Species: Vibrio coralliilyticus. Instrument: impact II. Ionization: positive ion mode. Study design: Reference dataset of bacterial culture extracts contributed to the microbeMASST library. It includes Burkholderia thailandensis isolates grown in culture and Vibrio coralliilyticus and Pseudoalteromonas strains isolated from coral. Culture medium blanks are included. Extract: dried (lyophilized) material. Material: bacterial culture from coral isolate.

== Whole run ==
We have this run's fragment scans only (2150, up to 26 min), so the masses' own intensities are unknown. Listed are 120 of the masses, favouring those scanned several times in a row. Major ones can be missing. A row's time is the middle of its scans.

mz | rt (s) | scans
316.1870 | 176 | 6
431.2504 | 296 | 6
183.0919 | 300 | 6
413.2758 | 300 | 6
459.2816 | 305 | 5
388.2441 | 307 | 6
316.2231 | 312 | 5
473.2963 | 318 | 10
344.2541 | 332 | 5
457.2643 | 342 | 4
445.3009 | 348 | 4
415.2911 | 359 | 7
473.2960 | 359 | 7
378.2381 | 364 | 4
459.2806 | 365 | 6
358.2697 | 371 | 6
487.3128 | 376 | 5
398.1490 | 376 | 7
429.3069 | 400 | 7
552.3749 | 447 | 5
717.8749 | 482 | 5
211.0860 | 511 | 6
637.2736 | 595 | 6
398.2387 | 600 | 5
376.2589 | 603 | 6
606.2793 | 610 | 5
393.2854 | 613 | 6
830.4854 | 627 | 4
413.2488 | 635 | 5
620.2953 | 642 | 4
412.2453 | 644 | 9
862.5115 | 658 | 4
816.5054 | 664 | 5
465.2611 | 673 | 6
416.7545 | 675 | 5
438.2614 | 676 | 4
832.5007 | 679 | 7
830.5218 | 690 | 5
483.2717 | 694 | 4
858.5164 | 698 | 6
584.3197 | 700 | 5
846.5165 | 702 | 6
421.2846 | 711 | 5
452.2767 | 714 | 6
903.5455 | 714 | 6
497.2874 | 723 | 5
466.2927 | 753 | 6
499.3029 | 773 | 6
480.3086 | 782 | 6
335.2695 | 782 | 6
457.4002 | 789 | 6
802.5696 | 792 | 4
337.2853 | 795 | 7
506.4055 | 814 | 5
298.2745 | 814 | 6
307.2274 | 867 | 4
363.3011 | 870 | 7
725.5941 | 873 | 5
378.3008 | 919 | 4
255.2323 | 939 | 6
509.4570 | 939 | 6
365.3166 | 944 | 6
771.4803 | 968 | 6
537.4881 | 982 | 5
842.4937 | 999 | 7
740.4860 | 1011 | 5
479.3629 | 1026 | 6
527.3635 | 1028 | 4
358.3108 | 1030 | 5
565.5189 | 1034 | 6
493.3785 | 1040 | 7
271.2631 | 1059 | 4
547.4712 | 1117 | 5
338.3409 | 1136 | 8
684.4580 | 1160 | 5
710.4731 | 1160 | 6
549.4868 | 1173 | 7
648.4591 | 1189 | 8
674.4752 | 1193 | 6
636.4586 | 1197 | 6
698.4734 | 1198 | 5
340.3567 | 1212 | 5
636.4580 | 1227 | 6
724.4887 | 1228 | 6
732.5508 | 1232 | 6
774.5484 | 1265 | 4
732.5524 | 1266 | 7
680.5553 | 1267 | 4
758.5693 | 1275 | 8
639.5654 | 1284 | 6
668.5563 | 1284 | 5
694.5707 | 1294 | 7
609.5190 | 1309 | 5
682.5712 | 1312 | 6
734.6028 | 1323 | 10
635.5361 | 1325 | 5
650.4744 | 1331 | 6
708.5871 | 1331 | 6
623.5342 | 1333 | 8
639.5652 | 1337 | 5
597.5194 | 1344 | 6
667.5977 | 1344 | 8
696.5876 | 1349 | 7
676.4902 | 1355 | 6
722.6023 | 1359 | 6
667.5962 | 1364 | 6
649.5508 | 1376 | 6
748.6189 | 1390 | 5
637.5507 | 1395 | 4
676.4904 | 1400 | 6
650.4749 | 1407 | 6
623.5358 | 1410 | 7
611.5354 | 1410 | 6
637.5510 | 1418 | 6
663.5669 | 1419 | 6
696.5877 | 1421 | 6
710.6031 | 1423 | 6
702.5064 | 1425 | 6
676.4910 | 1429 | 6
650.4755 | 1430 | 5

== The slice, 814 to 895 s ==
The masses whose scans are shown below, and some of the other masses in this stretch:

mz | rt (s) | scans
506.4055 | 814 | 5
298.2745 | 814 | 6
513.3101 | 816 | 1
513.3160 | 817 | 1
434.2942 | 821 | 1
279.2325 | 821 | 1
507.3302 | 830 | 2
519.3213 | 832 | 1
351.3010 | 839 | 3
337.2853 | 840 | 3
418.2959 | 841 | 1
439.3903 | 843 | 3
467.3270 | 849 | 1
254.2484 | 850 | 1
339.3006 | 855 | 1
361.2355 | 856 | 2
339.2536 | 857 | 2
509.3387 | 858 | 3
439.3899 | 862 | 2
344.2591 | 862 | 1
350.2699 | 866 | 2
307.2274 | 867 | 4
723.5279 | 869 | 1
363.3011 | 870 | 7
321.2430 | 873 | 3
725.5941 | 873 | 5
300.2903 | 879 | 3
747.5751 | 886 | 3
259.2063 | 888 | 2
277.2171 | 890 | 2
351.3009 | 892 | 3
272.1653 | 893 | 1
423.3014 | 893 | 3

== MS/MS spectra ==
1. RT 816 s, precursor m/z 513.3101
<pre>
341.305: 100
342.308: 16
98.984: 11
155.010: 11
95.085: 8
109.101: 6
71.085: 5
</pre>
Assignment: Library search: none. No formula scored well. By mass alone: 109.101 C8H13+, 95.085 C7H11+.

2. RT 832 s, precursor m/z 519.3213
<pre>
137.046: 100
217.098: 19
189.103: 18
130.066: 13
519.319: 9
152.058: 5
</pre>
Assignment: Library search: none. Formula candidates: C32H43N2O4+, score 0.14. By mass alone: 130.066 C9H8N+.

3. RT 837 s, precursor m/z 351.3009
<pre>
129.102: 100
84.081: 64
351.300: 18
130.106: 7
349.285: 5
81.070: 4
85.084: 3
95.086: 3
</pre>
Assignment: Composition C21H39N2O2+; not identified further.
Assigned peaks:
351.300 = C21H39N2O2+ (precursor)
129.102 = C6H13N2O+
84.081 = C5H10N+

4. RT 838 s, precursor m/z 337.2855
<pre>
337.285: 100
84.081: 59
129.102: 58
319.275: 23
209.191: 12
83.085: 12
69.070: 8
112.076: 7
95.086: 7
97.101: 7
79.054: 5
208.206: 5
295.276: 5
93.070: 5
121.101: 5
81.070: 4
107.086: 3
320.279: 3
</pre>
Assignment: Level 3: related to FA 14:1 amide of lysine, with -H2O (-18.0106 Da). (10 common, 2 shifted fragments) Ion formula C20H37N2O2+. The scaffold is a hypothesis.
Assigned peaks:
337.285 = C20H37N2O2+ (precursor)
209.191 = C14H25O+ (C6H12N2O lost)
129.102 = C6H13N2O+
121.101 = C9H13+
112.076 = C6H10NO+
107.086 = C8H11+
97.101 = C7H13+
95.086 = C7H11+
93.070 = C7H9+
84.081 = C5H10N+
83.085 = C6H11+
81.070 = C6H9+
79.054 = C6H7+
69.070 = C5H9+

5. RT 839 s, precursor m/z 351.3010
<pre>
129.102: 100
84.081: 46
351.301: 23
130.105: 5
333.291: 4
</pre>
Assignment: Composition C21H39N2O2+; not identified further. Likely class: Carboxylic acids and derivatives.
Assigned peaks:
351.301 = C21H39N2O2+ (precursor)
333.291 = C21H37N2O+ (H2O lost)
129.102 = C6H13N2O+
84.081 = C5H10N+

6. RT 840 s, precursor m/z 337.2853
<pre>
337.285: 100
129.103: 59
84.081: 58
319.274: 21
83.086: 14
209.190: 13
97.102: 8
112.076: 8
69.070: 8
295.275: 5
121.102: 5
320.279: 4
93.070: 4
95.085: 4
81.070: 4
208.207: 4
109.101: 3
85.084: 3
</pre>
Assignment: Composition C20H37N2O2+; not identified further.
Assigned peaks:
337.285 = C20H37N2O2+ (precursor)
319.274 = C20H35N2O+ (H2O lost)
295.275 = C18H35N2O+ (C2H2O lost)
209.190 = C14H25O+ (C6H12N2O lost)
208.207 = C14H26N+ (C6H11NO2 lost)
129.103 = C6H13N2O+
121.102 = C9H13+
112.076 = C6H10NO+
109.101 = C8H13+
97.102 = C7H13+
95.085 = C7H11+
93.070 = C7H9+
84.081 = C5H10N+
83.086 = C6H11+
81.070 = C6H9+
69.070 = C5H9+

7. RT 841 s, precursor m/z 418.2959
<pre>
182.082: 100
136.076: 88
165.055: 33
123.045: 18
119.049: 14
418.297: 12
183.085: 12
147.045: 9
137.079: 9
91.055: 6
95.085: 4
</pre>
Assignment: C25H40NO4+; most likely C25H39NO4 as [M+H]+. No structure assigned.
Assigned peaks:
418.297 = C25H40NO4+ (precursor)
182.082 = C9H12NO3+
165.055 = C9H9O3+
147.045 = C9H7O2+
136.076 = C8H10NO+
123.045 = C7H7O2+
119.049 = C8H7O+
95.085 = C7H11+
91.055 = C7H7+

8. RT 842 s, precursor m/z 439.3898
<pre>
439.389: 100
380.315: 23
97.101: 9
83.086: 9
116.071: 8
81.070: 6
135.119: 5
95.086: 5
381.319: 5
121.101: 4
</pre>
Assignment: Composition C26H51N2O3+; not identified further.
Assigned peaks:
439.389 = C26H51N2O3+ (precursor)
380.315 = C23H42NO3+ (C3H9N lost)
121.101 = C9H13+
116.071 = C5H10NO2+
97.101 = C7H13+
95.086 = C7H11+
83.086 = C6H11+
81.070 = C6H9+

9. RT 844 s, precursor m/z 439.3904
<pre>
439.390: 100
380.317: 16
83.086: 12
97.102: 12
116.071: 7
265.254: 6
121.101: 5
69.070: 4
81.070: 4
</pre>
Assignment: Tentative composition C26H51N2O3+.
Assigned peaks:
439.390 = C26H51N2O3+ (precursor)
380.317 = C23H42NO3+ (C3H9N lost)
265.254 = C18H33O+ (C8H18N2O2 lost)
121.101 = C9H13+
116.071 = C5H10NO2+
97.102 = C7H13+
83.086 = C6H11+
81.070 = C6H9+
69.070 = C5H9+

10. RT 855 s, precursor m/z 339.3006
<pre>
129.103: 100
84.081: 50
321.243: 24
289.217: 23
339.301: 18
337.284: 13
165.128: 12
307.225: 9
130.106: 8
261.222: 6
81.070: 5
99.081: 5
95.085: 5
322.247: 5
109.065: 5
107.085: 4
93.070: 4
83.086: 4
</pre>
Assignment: Composition C20H39N2O2+; not identified further. Likely class: Carboxylic acids and derivatives.
Assigned peaks:
339.301 = C20H39N2O2+ (precursor)
261.222 = C18H29O+
165.128 = C11H17O+ (C9H22N2O lost)
129.103 = C6H13N2O+
109.065 = C7H9O+
107.085 = C8H11+
99.081 = C6H11O+
95.085 = C7H11+
93.070 = C7H9+
84.081 = C5H10N+
83.086 = C6H11+
81.070 = C6H9+
Candidates, with the chance of each:
N-[(3S)-2-oxoazepan-3-yl]tetradecanamide, CCCCCCCCCCCCCC(=O)NC1CCCCNC1=O as [M+H]+ 13%
Lys-C14:0, CCCCCCCCCCCCCC(=O)NC(CCCCN)C(=O)O as [M+H-H2O]+ 12%
not listed 75%

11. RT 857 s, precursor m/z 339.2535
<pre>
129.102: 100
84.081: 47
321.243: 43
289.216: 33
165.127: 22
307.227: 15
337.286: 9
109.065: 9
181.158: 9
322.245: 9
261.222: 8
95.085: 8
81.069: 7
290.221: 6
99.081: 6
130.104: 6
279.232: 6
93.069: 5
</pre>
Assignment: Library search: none. No formula scored well. Precursor loses H2O to 321.243, CH4O to 307.227. By mass alone: 84.081 C5H10N+. Commonly read as 84.081 (lysine or pipecolate immonium), though other structures fit.

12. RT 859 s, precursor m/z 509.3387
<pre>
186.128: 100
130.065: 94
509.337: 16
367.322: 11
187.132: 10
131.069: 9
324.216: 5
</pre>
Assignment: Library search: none. Formula candidates: C31H45N2O4+, score 0.11. By mass alone: 130.065 C9H8N+. Commonly read as 130.065 (indole methylene), though other structures fit.

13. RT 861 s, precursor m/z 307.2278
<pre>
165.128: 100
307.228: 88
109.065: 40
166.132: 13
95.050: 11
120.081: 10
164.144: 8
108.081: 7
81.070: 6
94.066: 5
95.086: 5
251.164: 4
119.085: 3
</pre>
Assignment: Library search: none. Formula candidates: C19H31O3+, score 0.58. Under C19H31O3+: fragments: 165.128 C11H17O+, 109.065 C7H9O+, 95.086 C7H11+, 95.050 C6H7O+, 81.070 C6H9+.

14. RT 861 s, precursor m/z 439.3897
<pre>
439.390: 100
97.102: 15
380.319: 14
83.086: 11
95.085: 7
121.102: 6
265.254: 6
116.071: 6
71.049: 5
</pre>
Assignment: Tentative composition C26H51N2O3+.
Assigned peaks:
439.390 = C26H51N2O3+ (precursor)
380.319 = C23H42NO3+ (C3H9N lost)
265.254 = C18H33O+ (C8H18N2O2 lost)
121.102 = C9H13+
116.071 = C5H10NO2+
97.102 = C7H13+
95.085 = C7H11+
83.086 = C6H11+
71.049 = C4H7O+

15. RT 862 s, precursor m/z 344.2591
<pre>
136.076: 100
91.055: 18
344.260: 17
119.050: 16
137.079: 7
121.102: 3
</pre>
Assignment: Composition C22H34NO2+; not identified further.
Assigned peaks:
344.260 = C22H34NO2+ (precursor)
136.076 = C8H10NO+
119.050 = C8H7O+
91.055 = C7H7+

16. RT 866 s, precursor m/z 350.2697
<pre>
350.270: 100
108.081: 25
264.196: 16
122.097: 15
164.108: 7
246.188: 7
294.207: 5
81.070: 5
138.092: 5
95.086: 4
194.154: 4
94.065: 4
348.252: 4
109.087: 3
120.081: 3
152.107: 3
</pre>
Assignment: Composition C21H36NO3+; not identified further.
Assigned peaks:
350.270 = C21H36NO3+ (precursor)
294.207 = C17H28NO3+ (C4H8 lost)
264.196 = C16H26NO2+ (C5H10O lost)
194.154 = C12H20NO+ (C9H16O2 lost)
164.108 = C10H14NO+ (C11H22O2 lost)
152.107 = C9H14NO+ (C12H22O2 lost)
138.092 = C8H12NO+
122.097 = C8H12N+
120.081 = C8H10N+
108.081 = C7H10N+
95.086 = C7H11+
94.065 = C6H8N+
81.070 = C6H9+

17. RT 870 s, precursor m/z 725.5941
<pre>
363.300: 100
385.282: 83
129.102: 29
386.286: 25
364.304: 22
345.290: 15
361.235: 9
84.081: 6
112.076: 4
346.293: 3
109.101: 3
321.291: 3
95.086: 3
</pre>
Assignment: The ion at 363.300 would be the monomer if this is a proton-bound dimer. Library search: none. Formula candidates: C42H82N2O5P+, score 0.11. By mass alone: 84.081 C5H10N+.

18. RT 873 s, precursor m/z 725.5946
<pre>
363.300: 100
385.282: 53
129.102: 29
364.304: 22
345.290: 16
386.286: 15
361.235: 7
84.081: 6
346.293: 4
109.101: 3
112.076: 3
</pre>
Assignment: The ion at 363.300 would be the monomer if this is a proton-bound dimer. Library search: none. Formula candidates: C42H82N2O5P+, score 0.11. By mass alone: 84.081 C5H10N+.

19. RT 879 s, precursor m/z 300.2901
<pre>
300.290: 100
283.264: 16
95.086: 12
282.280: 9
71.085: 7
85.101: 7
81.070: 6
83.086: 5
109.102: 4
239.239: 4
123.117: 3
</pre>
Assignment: [M+H]+ of C18H37NO2; probably Palmitoylethanolamide, CCCCCCCCCCCCCCCC(=O)NCCO or a near isomer.
Assigned peaks:
300.290 = C18H38NO2+ (precursor)
283.264 = C18H35O2+ (NH3 lost)
282.280 = C18H36NO+ (H2O lost)
123.117 = C9H15+
109.102 = C8H13+
95.086 = C7H11+
85.101 = C6H13+
83.086 = C6H11+
81.070 = C6H9+
71.085 = C5H11+

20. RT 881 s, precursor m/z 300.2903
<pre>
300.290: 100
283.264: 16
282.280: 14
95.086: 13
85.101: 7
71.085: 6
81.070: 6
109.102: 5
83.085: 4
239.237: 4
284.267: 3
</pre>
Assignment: [M+H]+ of C18H37NO2; probably Palmitoylethanolamide, CCCCCCCCCCCCCCCC(=O)NCCO or a near isomer. Likely class: Organonitrogen compounds.
Assigned peaks:
300.290 = C18H38NO2+ (precursor)
283.264 = C18H35O2+ (NH3 lost)
282.280 = C18H36NO+ (H2O lost)
239.237 = C16H31O+ (C2H7NO lost)
109.102 = C8H13+
95.086 = C7H11+
85.101 = C6H13+
83.085 = C6H11+
81.070 = C6H9+
71.085 = C5H11+

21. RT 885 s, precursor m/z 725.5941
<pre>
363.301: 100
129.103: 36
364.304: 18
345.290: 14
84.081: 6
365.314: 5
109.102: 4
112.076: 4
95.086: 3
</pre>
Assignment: The ion at 363.301 would be the monomer if this is a proton-bound dimer. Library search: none. Formula candidates: C42H82N2O5P+, score 0.15. By mass alone: 84.081 C5H10N+.

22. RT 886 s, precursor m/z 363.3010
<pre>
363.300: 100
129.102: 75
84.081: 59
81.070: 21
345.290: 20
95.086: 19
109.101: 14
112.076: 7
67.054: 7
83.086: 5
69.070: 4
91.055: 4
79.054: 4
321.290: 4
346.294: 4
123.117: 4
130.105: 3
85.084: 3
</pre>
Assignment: Composition C22H39N2O2+; not identified further.
Assigned peaks:
363.300 = C22H39N2O2+ (precursor)
345.290 = C22H37N2O+ (H2O lost)
321.290 = C20H37N2O+ (C2H2O lost)
129.102 = C6H13N2O+
123.117 = C9H15+
112.076 = C6H10NO+
109.101 = C8H13+
95.086 = C7H11+
91.055 = C7H7+
84.081 = C5H10N+
83.086 = C6H11+
81.070 = C6H9+
79.054 = C6H7+
69.070 = C5H9+
67.054 = C5H7+

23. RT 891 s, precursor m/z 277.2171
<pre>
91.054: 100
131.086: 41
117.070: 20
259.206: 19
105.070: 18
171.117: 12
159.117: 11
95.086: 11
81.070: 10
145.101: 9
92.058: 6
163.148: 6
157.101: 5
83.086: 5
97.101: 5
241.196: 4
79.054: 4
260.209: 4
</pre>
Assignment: Composition C18H29O2+; not identified further.
Assigned peaks:
259.206 = C18H27O+ (H2O lost)
241.196 = C18H25+ (2 H2O lost)
163.148 = C12H19+ (C6H10O2 lost)
159.117 = C12H15+ (C6H14O2 lost)
145.101 = C11H13+ (C7H16O2 lost)
131.086 = C10H11+ (C8H18O2 lost)
117.070 = C9H9+ (C9H20O2 lost)
105.070 = C8H9+ (C10H20O2 lost)
97.101 = C7H13+ (C11H16O2 lost)
95.086 = C7H11+ (C11H18O2 lost)
91.054 = C7H7+ (C11H22O2 lost)
83.086 = C6H11+ (C12H18O2 lost)
81.070 = C6H9+ (C12H20O2 lost)
79.054 = C6H7+ (C12H22O2 lost)

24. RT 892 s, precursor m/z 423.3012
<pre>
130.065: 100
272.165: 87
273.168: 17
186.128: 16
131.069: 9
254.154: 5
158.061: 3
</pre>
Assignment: Tentative composition C27H39N2O2+.
Assigned peaks:
272.165 = C17H22NO2+ (C10H17N lost)
254.154 = C17H20NO+ (C10H19NO lost)
186.128 = C13H16N+
130.065 = C9H8N+

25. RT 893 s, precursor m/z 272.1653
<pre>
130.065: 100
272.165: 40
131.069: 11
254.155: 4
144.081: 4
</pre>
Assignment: C17H22NO2+; most likely C17H21NO2 as [M+H]+. No structure assigned.
Assigned peaks:
272.165 = C17H22NO2+ (precursor)
254.155 = C17H20NO+ (H2O lost)
130.065 = C9H8N+ (C8H14O2 lost)
Candidates, with the chance of each:
8-quinolin-1-ium-1-yloctanoic acid, O=C(O)CCCCCCC[n+]1cccc2ccccc21 as [M]+ 7%
COC(=O)CCC1(C)CCCc2c1[nH]c1ccccc21 as [M+H]+ 3%
not listed 90%

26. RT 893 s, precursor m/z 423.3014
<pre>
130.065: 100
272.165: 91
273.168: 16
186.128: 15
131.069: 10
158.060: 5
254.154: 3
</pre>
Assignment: Tentative composition C27H39N2O2+.
Assigned peaks:
272.165 = C17H22NO2+ (C10H17N lost)
186.128 = C13H16N+
158.060 = C10H8NO+
130.065 = C9H8N+

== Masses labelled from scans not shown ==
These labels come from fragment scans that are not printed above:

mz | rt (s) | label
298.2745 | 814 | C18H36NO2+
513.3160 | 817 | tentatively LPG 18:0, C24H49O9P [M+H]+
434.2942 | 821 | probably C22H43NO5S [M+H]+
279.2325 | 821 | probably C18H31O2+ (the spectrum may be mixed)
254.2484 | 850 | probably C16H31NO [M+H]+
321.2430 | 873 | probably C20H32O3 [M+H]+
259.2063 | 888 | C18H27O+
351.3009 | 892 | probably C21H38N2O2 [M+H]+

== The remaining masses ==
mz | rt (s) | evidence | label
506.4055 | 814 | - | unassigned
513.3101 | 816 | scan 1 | unassigned
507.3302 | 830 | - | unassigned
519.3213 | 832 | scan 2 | unassigned
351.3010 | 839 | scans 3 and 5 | C21H39N2O2+
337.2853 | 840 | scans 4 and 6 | C20H37N2O2+
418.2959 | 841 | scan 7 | probably C25H39NO4 [M+H]+
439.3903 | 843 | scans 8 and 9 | C26H51N2O3+
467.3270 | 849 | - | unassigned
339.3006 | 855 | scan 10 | C20H39N2O2+
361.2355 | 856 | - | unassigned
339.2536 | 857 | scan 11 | unassigned
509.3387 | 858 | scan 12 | unassigned
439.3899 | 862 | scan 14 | tentatively C26H51N2O3+
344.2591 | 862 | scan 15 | C22H34NO2+
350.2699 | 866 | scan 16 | C21H36NO3+
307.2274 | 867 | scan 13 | unassigned
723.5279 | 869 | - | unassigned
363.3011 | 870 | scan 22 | C22H39N2O2+
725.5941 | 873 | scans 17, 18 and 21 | unassigned
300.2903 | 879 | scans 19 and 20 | likely Palmitoylethanolamide or an isomer, C18H37NO2 [M+H]+
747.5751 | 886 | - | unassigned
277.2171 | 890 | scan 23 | C18H29O2+
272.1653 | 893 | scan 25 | probably C17H21NO2 [M+H]+
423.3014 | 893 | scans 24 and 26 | tentatively C27H39N2O2+